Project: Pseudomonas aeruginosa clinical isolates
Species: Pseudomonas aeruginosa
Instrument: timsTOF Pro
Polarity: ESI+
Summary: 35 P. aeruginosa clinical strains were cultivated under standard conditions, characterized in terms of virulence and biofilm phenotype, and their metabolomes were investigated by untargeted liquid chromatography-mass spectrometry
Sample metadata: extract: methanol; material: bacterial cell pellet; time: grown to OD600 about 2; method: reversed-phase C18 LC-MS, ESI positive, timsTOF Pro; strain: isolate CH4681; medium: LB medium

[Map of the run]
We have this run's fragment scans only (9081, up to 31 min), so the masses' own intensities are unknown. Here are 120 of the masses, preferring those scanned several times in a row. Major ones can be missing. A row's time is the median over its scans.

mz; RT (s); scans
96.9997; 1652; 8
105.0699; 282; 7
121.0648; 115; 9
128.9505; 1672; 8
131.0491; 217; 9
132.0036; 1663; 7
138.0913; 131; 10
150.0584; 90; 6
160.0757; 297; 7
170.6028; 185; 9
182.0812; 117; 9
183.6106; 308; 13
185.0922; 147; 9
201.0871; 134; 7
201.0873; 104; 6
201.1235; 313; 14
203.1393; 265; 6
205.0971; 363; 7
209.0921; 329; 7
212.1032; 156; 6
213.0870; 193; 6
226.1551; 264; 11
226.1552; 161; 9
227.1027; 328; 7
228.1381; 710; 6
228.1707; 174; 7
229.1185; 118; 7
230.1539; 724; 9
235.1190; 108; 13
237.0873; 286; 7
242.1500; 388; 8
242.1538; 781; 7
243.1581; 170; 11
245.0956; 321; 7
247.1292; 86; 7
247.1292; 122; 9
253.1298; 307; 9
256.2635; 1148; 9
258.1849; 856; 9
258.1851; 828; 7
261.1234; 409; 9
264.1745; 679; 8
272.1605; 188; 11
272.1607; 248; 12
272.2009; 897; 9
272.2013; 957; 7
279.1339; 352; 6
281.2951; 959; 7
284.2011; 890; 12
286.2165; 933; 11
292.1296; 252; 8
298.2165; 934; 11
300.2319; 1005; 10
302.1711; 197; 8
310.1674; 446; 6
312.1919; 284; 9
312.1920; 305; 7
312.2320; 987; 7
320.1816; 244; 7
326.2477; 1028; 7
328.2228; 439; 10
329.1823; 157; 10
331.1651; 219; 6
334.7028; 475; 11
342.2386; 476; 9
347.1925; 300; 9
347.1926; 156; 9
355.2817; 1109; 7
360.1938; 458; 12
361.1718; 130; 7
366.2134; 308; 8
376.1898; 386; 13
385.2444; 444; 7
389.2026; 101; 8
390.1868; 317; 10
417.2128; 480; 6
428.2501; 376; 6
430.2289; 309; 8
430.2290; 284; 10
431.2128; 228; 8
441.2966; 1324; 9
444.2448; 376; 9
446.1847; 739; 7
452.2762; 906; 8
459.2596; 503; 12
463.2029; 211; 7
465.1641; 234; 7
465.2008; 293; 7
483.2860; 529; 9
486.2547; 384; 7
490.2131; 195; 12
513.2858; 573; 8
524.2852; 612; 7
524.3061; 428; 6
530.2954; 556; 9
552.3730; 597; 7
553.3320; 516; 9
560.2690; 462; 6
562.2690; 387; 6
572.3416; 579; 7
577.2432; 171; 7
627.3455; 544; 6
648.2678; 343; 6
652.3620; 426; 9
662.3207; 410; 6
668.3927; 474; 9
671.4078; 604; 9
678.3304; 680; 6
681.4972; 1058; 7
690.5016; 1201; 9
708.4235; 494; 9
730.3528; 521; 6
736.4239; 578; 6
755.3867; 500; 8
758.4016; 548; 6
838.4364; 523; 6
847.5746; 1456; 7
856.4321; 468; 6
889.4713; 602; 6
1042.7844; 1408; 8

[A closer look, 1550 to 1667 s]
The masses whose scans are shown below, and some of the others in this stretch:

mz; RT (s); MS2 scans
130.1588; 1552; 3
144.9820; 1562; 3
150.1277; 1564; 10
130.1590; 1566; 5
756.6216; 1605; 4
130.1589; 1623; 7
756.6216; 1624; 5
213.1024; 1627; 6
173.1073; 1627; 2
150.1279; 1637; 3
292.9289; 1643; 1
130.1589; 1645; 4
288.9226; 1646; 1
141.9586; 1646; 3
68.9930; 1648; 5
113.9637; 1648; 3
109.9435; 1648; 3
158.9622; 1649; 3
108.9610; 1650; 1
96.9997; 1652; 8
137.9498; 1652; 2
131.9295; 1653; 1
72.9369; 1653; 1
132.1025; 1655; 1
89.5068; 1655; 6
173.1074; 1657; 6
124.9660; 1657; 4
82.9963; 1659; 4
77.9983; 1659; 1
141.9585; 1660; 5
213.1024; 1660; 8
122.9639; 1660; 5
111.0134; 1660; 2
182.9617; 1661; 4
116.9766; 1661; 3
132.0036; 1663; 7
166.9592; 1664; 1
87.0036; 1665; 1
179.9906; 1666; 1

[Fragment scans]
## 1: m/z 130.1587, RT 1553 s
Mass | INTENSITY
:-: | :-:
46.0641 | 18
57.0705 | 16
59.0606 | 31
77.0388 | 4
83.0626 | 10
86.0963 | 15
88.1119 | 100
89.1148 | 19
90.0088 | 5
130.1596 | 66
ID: Ion formula C8H20N+; adduct and structure open. Class: Organonitrogen compounds.
Peak formulas, by exact mass:
- 57.0705 = C4H9+ (C4H11N lost)
- 86.0963 = C5H12N+ (C3H8 lost)
- 88.1119 = C5H14N+ (C3H6 lost)
- 130.1596 = precursor

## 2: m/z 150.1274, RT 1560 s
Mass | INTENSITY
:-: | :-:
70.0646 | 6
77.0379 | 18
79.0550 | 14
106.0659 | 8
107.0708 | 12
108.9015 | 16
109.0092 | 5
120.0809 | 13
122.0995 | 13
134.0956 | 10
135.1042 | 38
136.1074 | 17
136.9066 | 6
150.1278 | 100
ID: Ion formula C10H16N+; adduct and structure open.
Peak formulas, by exact mass:
- 70.0646 = C4H8N+ (C6H8 lost)
- 77.0379 = C6H5+ (C4H11N lost)
- 79.0550 = C6H7+ (C4H9N lost)
- 106.0659 = C7H8N+ (C3H8 lost)
- 120.0809 = C8H10N+ (C2H6 lost)
- 134.0956 = C9H12N+ (CH4 lost)
- 135.1042 = C9H13N+•
- 150.1278 = precursor

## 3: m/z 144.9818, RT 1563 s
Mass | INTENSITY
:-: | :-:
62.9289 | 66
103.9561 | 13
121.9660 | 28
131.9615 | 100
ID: Likely inorganic or metal-containing ion.

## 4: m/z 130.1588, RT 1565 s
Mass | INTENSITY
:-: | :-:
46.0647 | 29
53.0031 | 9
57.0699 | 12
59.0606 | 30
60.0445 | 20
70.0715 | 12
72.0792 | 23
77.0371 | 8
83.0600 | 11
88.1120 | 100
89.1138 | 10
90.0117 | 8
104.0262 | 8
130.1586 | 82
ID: Ion formula C8H20N+; adduct and structure open. Class: Organonitrogen compounds.
Peak formulas, by exact mass:
- 46.0647 = C2H8N+ (C6H12 lost)
- 57.0699 = C4H9+ (C4H11N lost)
- 88.1120 = C5H14N+ (C3H6 lost)
- 130.1586 = precursor

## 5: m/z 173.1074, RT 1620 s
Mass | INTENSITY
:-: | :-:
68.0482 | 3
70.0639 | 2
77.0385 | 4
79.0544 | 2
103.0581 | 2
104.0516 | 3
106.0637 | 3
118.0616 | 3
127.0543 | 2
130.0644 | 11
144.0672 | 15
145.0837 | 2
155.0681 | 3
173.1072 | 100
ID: Ion formula C11H13N2+; adduct and structure open.
Peak formulas, by exact mass:
- 77.0385 = C6H5+ (C5H8N2 lost)
- 79.0544 = C6H7+ (C5H6N2 lost)
- 127.0543 = C10H7+ (CH6N2 lost)
- 130.0644 = C9H8N+ (C2H5N lost)
- 144.0672 = C9H8N2+•
- 173.1072 = precursor

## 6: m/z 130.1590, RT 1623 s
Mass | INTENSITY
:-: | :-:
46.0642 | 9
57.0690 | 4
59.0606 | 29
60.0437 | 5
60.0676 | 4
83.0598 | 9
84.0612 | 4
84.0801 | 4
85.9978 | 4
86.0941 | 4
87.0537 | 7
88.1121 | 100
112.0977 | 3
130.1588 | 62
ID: Ion formula C8H20N+; adduct and structure open. Class: Organonitrogen compounds.
Peak formulas, by exact mass:
- 46.0642 = C2H8N+ (C6H12 lost)
- 88.1121 = C5H14N+ (C3H6 lost)
- 130.1588 = precursor

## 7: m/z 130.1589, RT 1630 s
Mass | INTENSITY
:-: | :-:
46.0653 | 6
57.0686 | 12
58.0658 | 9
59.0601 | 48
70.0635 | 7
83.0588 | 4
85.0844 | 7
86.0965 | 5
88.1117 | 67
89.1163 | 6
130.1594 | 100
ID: Ion formula C8H20N+; adduct and structure open. Class: Organonitrogen compounds.
Peak formulas, by exact mass:
- 46.0653 = C2H8N+ (C6H12 lost)
- 58.0658 = C3H8N+ (C5H12 lost)
- 86.0965 = C5H12N+ (C3H8 lost)
- 88.1117 = C5H14N+ (C3H6 lost)
- 130.1594 = precursor

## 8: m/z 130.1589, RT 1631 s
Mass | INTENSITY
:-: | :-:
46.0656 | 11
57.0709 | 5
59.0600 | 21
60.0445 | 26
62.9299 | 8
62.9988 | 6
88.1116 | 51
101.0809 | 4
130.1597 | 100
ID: Ion formula C8H20N+; adduct and structure open. Class: Organonitrogen compounds.
Peak formulas, by exact mass:
- 46.0656 = C2H8N+ (C6H12 lost)
- 57.0709 = C4H9+ (C4H11N lost)
- 88.1116 = C5H14N+ (C3H6 lost)
- 130.1597 = precursor

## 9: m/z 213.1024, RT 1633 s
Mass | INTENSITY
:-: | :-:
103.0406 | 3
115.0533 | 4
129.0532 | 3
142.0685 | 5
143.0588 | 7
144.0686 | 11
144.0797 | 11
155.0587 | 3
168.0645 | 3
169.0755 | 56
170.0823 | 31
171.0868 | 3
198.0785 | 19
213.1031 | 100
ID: [M+H]+, C13H12N2O, COc1ccc2c(c1)[nH]c1c(C)nccc12, Harmine [level 2]. (Alkaloids and derivatives > Harmala alkaloids).
Peak formulas, by exact mass:
- 115.0533 = C9H7+ (C4H6N2O lost)
- 144.0686 = C9H8N2+•
- 169.0755 = C11H9N2+ (C2H4O lost)
- 198.0785 = C12H10N2O+•
- 213.1031 = precursor

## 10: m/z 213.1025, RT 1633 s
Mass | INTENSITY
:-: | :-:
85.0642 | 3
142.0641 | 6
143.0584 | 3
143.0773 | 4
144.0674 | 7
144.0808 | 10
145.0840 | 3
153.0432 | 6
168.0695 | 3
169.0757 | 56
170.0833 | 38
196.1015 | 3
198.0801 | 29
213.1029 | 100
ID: C13H12N2O, seen as [M+H]+. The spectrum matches Harmine, COc1ccc2c(c1)[nH]c1c(C)nccc12 (MSI level 2). Regioisomers cannot be ruled out by MS2. Belongs to Alkaloids and derivatives / Harmala alkaloids.
Peak formulas, by exact mass:
- 144.0808 = C10H10N+ (C3H3NO lost)
- 169.0757 = C11H9N2+ (C2H4O lost)
- 170.0833 = C11H10N2+•
- 213.1029 = precursor

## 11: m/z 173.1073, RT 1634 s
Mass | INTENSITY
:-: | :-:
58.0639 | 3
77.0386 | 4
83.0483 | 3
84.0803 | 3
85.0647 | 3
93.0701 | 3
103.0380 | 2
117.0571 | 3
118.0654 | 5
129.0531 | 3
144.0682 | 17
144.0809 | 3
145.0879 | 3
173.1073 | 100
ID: Ion formula C11H13N2+; adduct and structure open. Class: Diazanaphthalenes.
Peak formulas, by exact mass:
- 77.0386 = C6H5+ (C5H8N2 lost)
- 84.0803 = C5H10N+ (C6H3N lost)
- 93.0701 = C7H9+ (C4H4N2 lost)
- 117.0571 = C8H7N+•
- 118.0654 = C8H8N+ (C3H5N lost)
- 144.0682 = C9H8N2+•
- 144.0809 = C10H10N+ (CH3N lost)
- 145.0879 = C10H11N+•
- 173.1073 = precursor

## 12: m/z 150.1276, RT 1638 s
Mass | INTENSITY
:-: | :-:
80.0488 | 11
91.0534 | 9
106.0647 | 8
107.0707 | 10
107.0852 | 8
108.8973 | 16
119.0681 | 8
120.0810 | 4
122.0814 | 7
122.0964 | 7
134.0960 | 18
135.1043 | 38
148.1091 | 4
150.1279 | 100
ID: Ion formula C10H16N+; adduct and structure open.
Peak formulas, by exact mass:
- 80.0488 = C5H6N+ (C5H10 lost)
- 91.0534 = C7H7+ (C3H9N lost)
- 106.0647 = C7H8N+ (C3H8 lost)
- 107.0852 = C8H11+ (C2H5N lost)
- 120.0810 = C8H10N+ (C2H6 lost)
- 122.0964 = C8H12N+ (C2H4 lost)
- 134.0960 = C9H12N+ (CH4 lost)
- 135.1043 = C9H13N+•
- 150.1279 = precursor

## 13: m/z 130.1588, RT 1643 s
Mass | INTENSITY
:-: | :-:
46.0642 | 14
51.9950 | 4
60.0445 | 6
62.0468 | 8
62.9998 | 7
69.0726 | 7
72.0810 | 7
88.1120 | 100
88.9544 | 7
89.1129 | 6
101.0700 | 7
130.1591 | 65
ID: Ion formula C8H20N+; adduct and structure open. Class: Organonitrogen compounds.
Peak formulas, by exact mass:
- 46.0642 = C2H8N+ (C6H12 lost)
- 72.0810 = C4H10N+ (C4H10 lost)
- 88.1120 = C5H14N+ (C3H6 lost)
- 130.1591 = precursor

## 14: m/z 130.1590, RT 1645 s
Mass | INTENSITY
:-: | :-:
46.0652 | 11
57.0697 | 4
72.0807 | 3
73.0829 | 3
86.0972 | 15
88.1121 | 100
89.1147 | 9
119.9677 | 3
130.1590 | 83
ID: Ion formula C8H20N+; adduct and structure open. Class: Organonitrogen compounds.
Peak formulas, by exact mass:
- 46.0652 = C2H8N+ (C6H12 lost)
- 86.0972 = C5H12N+ (C3H8 lost)
- 88.1121 = C5H14N+ (C3H6 lost)
- 130.1590 = precursor

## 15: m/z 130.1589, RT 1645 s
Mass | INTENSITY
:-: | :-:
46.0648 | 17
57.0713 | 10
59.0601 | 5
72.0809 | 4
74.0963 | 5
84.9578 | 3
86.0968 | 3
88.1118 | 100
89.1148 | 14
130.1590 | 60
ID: Ion formula C8H20N+; adduct and structure open. Class: Organonitrogen compounds.
Peak formulas, by exact mass:
- 46.0648 = C2H8N+ (C6H12 lost)
- 74.0963 = C4H12N+ (C4H8 lost)
- 88.1118 = C5H14N+ (C3H6 lost)
- 130.1590 = precursor

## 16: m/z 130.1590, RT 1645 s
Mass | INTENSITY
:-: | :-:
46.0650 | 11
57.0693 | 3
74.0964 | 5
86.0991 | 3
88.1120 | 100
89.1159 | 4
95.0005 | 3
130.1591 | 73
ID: Ion formula C8H20N+; adduct and structure open. Class: Organonitrogen compounds.
Peak formulas, by exact mass:
- 46.0650 = C2H8N+ (C6H12 lost)
- 74.0964 = C4H12N+ (C4H8 lost)
- 88.1120 = C5H14N+ (C3H6 lost)
- 130.1591 = precursor

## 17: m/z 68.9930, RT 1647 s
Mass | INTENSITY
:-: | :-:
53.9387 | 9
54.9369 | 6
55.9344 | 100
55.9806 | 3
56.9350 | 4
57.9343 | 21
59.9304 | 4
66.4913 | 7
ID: Likely inorganic or metal-containing ion.

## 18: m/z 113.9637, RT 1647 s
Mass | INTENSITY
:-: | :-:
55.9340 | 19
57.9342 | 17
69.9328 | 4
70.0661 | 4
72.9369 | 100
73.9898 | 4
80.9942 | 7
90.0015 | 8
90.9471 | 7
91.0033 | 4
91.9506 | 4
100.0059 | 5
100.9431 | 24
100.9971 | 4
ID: Likely inorganic or metal-containing ion.

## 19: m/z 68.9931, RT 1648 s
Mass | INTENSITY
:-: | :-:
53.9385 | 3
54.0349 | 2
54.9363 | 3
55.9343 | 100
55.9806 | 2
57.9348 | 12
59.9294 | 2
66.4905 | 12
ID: Likely inorganic or metal-containing ion.

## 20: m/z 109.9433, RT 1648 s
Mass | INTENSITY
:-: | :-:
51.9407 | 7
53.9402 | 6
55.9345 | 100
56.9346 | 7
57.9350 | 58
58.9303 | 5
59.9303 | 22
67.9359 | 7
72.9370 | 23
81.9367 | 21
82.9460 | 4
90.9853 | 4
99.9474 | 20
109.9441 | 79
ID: Likely inorganic or metal-containing ion.

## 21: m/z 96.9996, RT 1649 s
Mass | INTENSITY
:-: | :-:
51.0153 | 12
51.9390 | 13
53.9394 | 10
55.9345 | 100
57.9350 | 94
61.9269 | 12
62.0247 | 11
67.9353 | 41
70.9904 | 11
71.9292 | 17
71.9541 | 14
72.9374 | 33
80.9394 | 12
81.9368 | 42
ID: Likely inorganic or metal-containing ion.

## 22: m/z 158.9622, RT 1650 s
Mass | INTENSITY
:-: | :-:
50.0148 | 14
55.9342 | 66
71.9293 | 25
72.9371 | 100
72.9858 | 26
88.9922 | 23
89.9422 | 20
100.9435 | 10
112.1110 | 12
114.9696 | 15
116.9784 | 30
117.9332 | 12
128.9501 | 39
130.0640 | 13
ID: Likely salt cluster ion.

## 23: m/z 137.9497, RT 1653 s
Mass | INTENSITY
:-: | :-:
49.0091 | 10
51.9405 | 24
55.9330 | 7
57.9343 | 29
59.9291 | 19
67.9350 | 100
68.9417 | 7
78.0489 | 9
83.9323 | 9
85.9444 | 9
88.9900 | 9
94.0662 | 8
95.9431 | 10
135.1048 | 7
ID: Likely inorganic or metal-containing ion.

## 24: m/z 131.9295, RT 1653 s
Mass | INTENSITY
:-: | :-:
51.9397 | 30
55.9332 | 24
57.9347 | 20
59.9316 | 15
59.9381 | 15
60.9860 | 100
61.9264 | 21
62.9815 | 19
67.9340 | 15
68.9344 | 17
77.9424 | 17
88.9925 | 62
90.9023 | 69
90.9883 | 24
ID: Likely inorganic or metal-containing ion.

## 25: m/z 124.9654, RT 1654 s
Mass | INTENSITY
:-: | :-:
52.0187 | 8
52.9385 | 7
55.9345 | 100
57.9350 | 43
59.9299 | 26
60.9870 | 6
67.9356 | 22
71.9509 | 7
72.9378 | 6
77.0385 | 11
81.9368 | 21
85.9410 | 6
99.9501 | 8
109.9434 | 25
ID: Likely inorganic or metal-containing ion.

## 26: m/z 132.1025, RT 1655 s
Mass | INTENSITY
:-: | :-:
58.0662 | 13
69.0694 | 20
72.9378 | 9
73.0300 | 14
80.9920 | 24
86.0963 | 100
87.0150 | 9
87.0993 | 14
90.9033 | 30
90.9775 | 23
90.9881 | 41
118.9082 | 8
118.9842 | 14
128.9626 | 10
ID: Losses from the precursor: CH2O2 to 86.0963, C3H9N to 73.0300. By mass alone: 86.0963 C5H12N+, 69.0694 C5H9+.

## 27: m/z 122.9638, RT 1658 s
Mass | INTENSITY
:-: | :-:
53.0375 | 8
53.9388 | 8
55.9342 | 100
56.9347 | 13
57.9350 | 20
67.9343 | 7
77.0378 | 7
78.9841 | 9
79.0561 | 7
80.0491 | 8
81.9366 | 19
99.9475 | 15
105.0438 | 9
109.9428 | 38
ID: Likely inorganic or metal-containing ion.

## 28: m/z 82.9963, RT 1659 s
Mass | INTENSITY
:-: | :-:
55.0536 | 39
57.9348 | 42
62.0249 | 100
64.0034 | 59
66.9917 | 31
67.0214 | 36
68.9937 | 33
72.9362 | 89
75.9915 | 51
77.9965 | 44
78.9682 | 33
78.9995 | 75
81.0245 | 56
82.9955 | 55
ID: Likely inorganic or metal-containing ion. This scan alone may not settle the call.

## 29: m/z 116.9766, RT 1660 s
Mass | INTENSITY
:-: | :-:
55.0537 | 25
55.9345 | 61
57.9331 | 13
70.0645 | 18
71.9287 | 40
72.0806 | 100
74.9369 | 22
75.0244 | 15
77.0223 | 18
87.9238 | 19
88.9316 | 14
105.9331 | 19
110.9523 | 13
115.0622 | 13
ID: Likely inorganic or metal-containing ion. This scan alone may not settle the call.

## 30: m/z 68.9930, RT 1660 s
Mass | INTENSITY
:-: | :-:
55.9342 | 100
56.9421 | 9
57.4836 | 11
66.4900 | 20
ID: Likely inorganic or metal-containing ion. This scan alone may not settle the call.

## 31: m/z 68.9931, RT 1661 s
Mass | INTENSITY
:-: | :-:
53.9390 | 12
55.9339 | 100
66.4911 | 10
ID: Likely inorganic or metal-containing ion. This scan alone may not settle the call.

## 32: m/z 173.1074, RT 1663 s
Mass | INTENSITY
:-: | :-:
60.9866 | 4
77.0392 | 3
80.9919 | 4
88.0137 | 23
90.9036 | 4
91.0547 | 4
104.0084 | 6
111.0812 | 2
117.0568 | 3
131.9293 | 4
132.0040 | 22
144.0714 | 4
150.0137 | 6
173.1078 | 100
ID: Ion formula probably C11H13N2+. This scan alone may not settle the call.

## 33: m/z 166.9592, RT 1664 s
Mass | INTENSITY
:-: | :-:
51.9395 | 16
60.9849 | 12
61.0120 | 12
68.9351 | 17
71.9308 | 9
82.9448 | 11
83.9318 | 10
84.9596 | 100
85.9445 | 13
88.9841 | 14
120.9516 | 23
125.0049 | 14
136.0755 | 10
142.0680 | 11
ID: Likely inorganic or metal-containing ion.

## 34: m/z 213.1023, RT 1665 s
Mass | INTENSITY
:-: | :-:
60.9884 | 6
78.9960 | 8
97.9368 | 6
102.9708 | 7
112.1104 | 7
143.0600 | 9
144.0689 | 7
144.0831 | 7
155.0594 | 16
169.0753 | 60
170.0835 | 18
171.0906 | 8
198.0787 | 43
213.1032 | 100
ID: Likely formula C13H12N2O ([M+H]+, ion C13H13N2O+). This scan alone may not settle the call.
Peak formulas, by exact mass:
- 143.0600 = C9H7N2+ (C4H6O lost)
- 144.0689 = C9H8N2+•
- 155.0594 = C10H7N2+ (C3H6O lost)
- 169.0753 = C11H9N2+ (C2H4O lost)
- 170.0835 = C11H10N2+•
- 198.0787 = C12H10N2O+•
- 213.1032 = precursor
Possible structures for C13H12N2O [M+H]+ (probability):
- Harmine, COc1ccc2c(c1)[nH]c1c(C)nccc12, p=0.23
- 6-Methoxyharman, COc1ccc2[nH]c3c(C)nccc3c2c1, p=0.09
- something else, p=0.68

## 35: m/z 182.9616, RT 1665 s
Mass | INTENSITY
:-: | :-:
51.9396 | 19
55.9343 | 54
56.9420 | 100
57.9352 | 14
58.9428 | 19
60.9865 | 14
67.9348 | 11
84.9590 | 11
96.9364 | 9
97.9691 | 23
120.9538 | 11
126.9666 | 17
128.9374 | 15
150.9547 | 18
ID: Likely inorganic or metal-containing ion.

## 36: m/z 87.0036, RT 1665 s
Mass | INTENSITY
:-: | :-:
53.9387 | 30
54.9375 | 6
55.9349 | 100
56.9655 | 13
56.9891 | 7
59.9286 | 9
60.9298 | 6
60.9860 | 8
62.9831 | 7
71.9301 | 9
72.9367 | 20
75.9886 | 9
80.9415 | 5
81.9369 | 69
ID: Likely inorganic or metal-containing ion.

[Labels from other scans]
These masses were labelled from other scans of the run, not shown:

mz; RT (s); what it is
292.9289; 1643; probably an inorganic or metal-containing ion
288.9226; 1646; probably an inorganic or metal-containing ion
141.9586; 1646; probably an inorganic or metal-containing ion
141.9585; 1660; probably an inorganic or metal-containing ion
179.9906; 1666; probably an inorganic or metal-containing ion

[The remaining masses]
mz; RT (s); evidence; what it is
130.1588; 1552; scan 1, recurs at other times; C8H20N+ (perhaps background, or a peak's tail)
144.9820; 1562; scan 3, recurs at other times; probably an inorganic or metal-containing ion (perhaps background, or a peak's tail)
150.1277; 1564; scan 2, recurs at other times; C10H16N+ (perhaps background, or a peak's tail)
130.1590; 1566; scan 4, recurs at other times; C8H20N+ (perhaps background, or a peak's tail)
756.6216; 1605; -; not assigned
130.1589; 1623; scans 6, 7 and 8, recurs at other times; C8H20N+ (perhaps background, or a peak's tail)
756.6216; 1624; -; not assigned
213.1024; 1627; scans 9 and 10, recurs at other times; putatively Harmine, C13H12N2O [M+H]+ (perhaps background, or a peak's tail)
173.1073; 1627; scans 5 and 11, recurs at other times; C11H13N2+ (perhaps background, or a peak's tail)
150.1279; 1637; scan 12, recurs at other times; C10H16N+ (perhaps background, or a peak's tail)
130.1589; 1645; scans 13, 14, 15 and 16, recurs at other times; C8H20N+ (perhaps background, or a peak's tail)
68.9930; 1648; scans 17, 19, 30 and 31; probably an inorganic or metal-containing ion
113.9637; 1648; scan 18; probably an inorganic or metal-containing ion
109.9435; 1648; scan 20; probably an inorganic or metal-containing ion
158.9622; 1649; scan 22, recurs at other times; probably a salt cluster ion (perhaps background, or a peak's tail)
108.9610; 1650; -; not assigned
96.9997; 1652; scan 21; probably an inorganic or metal-containing ion
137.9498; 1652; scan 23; probably an inorganic or metal-containing ion
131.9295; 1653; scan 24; probably an inorganic or metal-containing ion
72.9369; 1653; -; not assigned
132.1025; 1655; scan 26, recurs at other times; not assigned (perhaps background, or a peak's tail)
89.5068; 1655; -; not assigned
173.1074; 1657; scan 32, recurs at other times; tentatively C11H13N2+ (perhaps background, or a peak's tail)
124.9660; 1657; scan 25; probably an inorganic or metal-containing ion
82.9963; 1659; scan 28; probably an inorganic or metal-containing ion
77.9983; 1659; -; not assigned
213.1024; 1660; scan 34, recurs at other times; probably C13H12N2O [M+H]+ (perhaps background, or a peak's tail)
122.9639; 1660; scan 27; probably an inorganic or metal-containing ion
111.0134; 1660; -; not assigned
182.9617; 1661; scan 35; probably an inorganic or metal-containing ion
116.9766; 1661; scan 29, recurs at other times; probably an inorganic or metal-containing ion (perhaps background, or a peak's tail)
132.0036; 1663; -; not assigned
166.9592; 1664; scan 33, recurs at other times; probably an inorganic or metal-containing ion (perhaps background, or a peak's tail)
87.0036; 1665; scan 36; probably an inorganic or metal-containing ion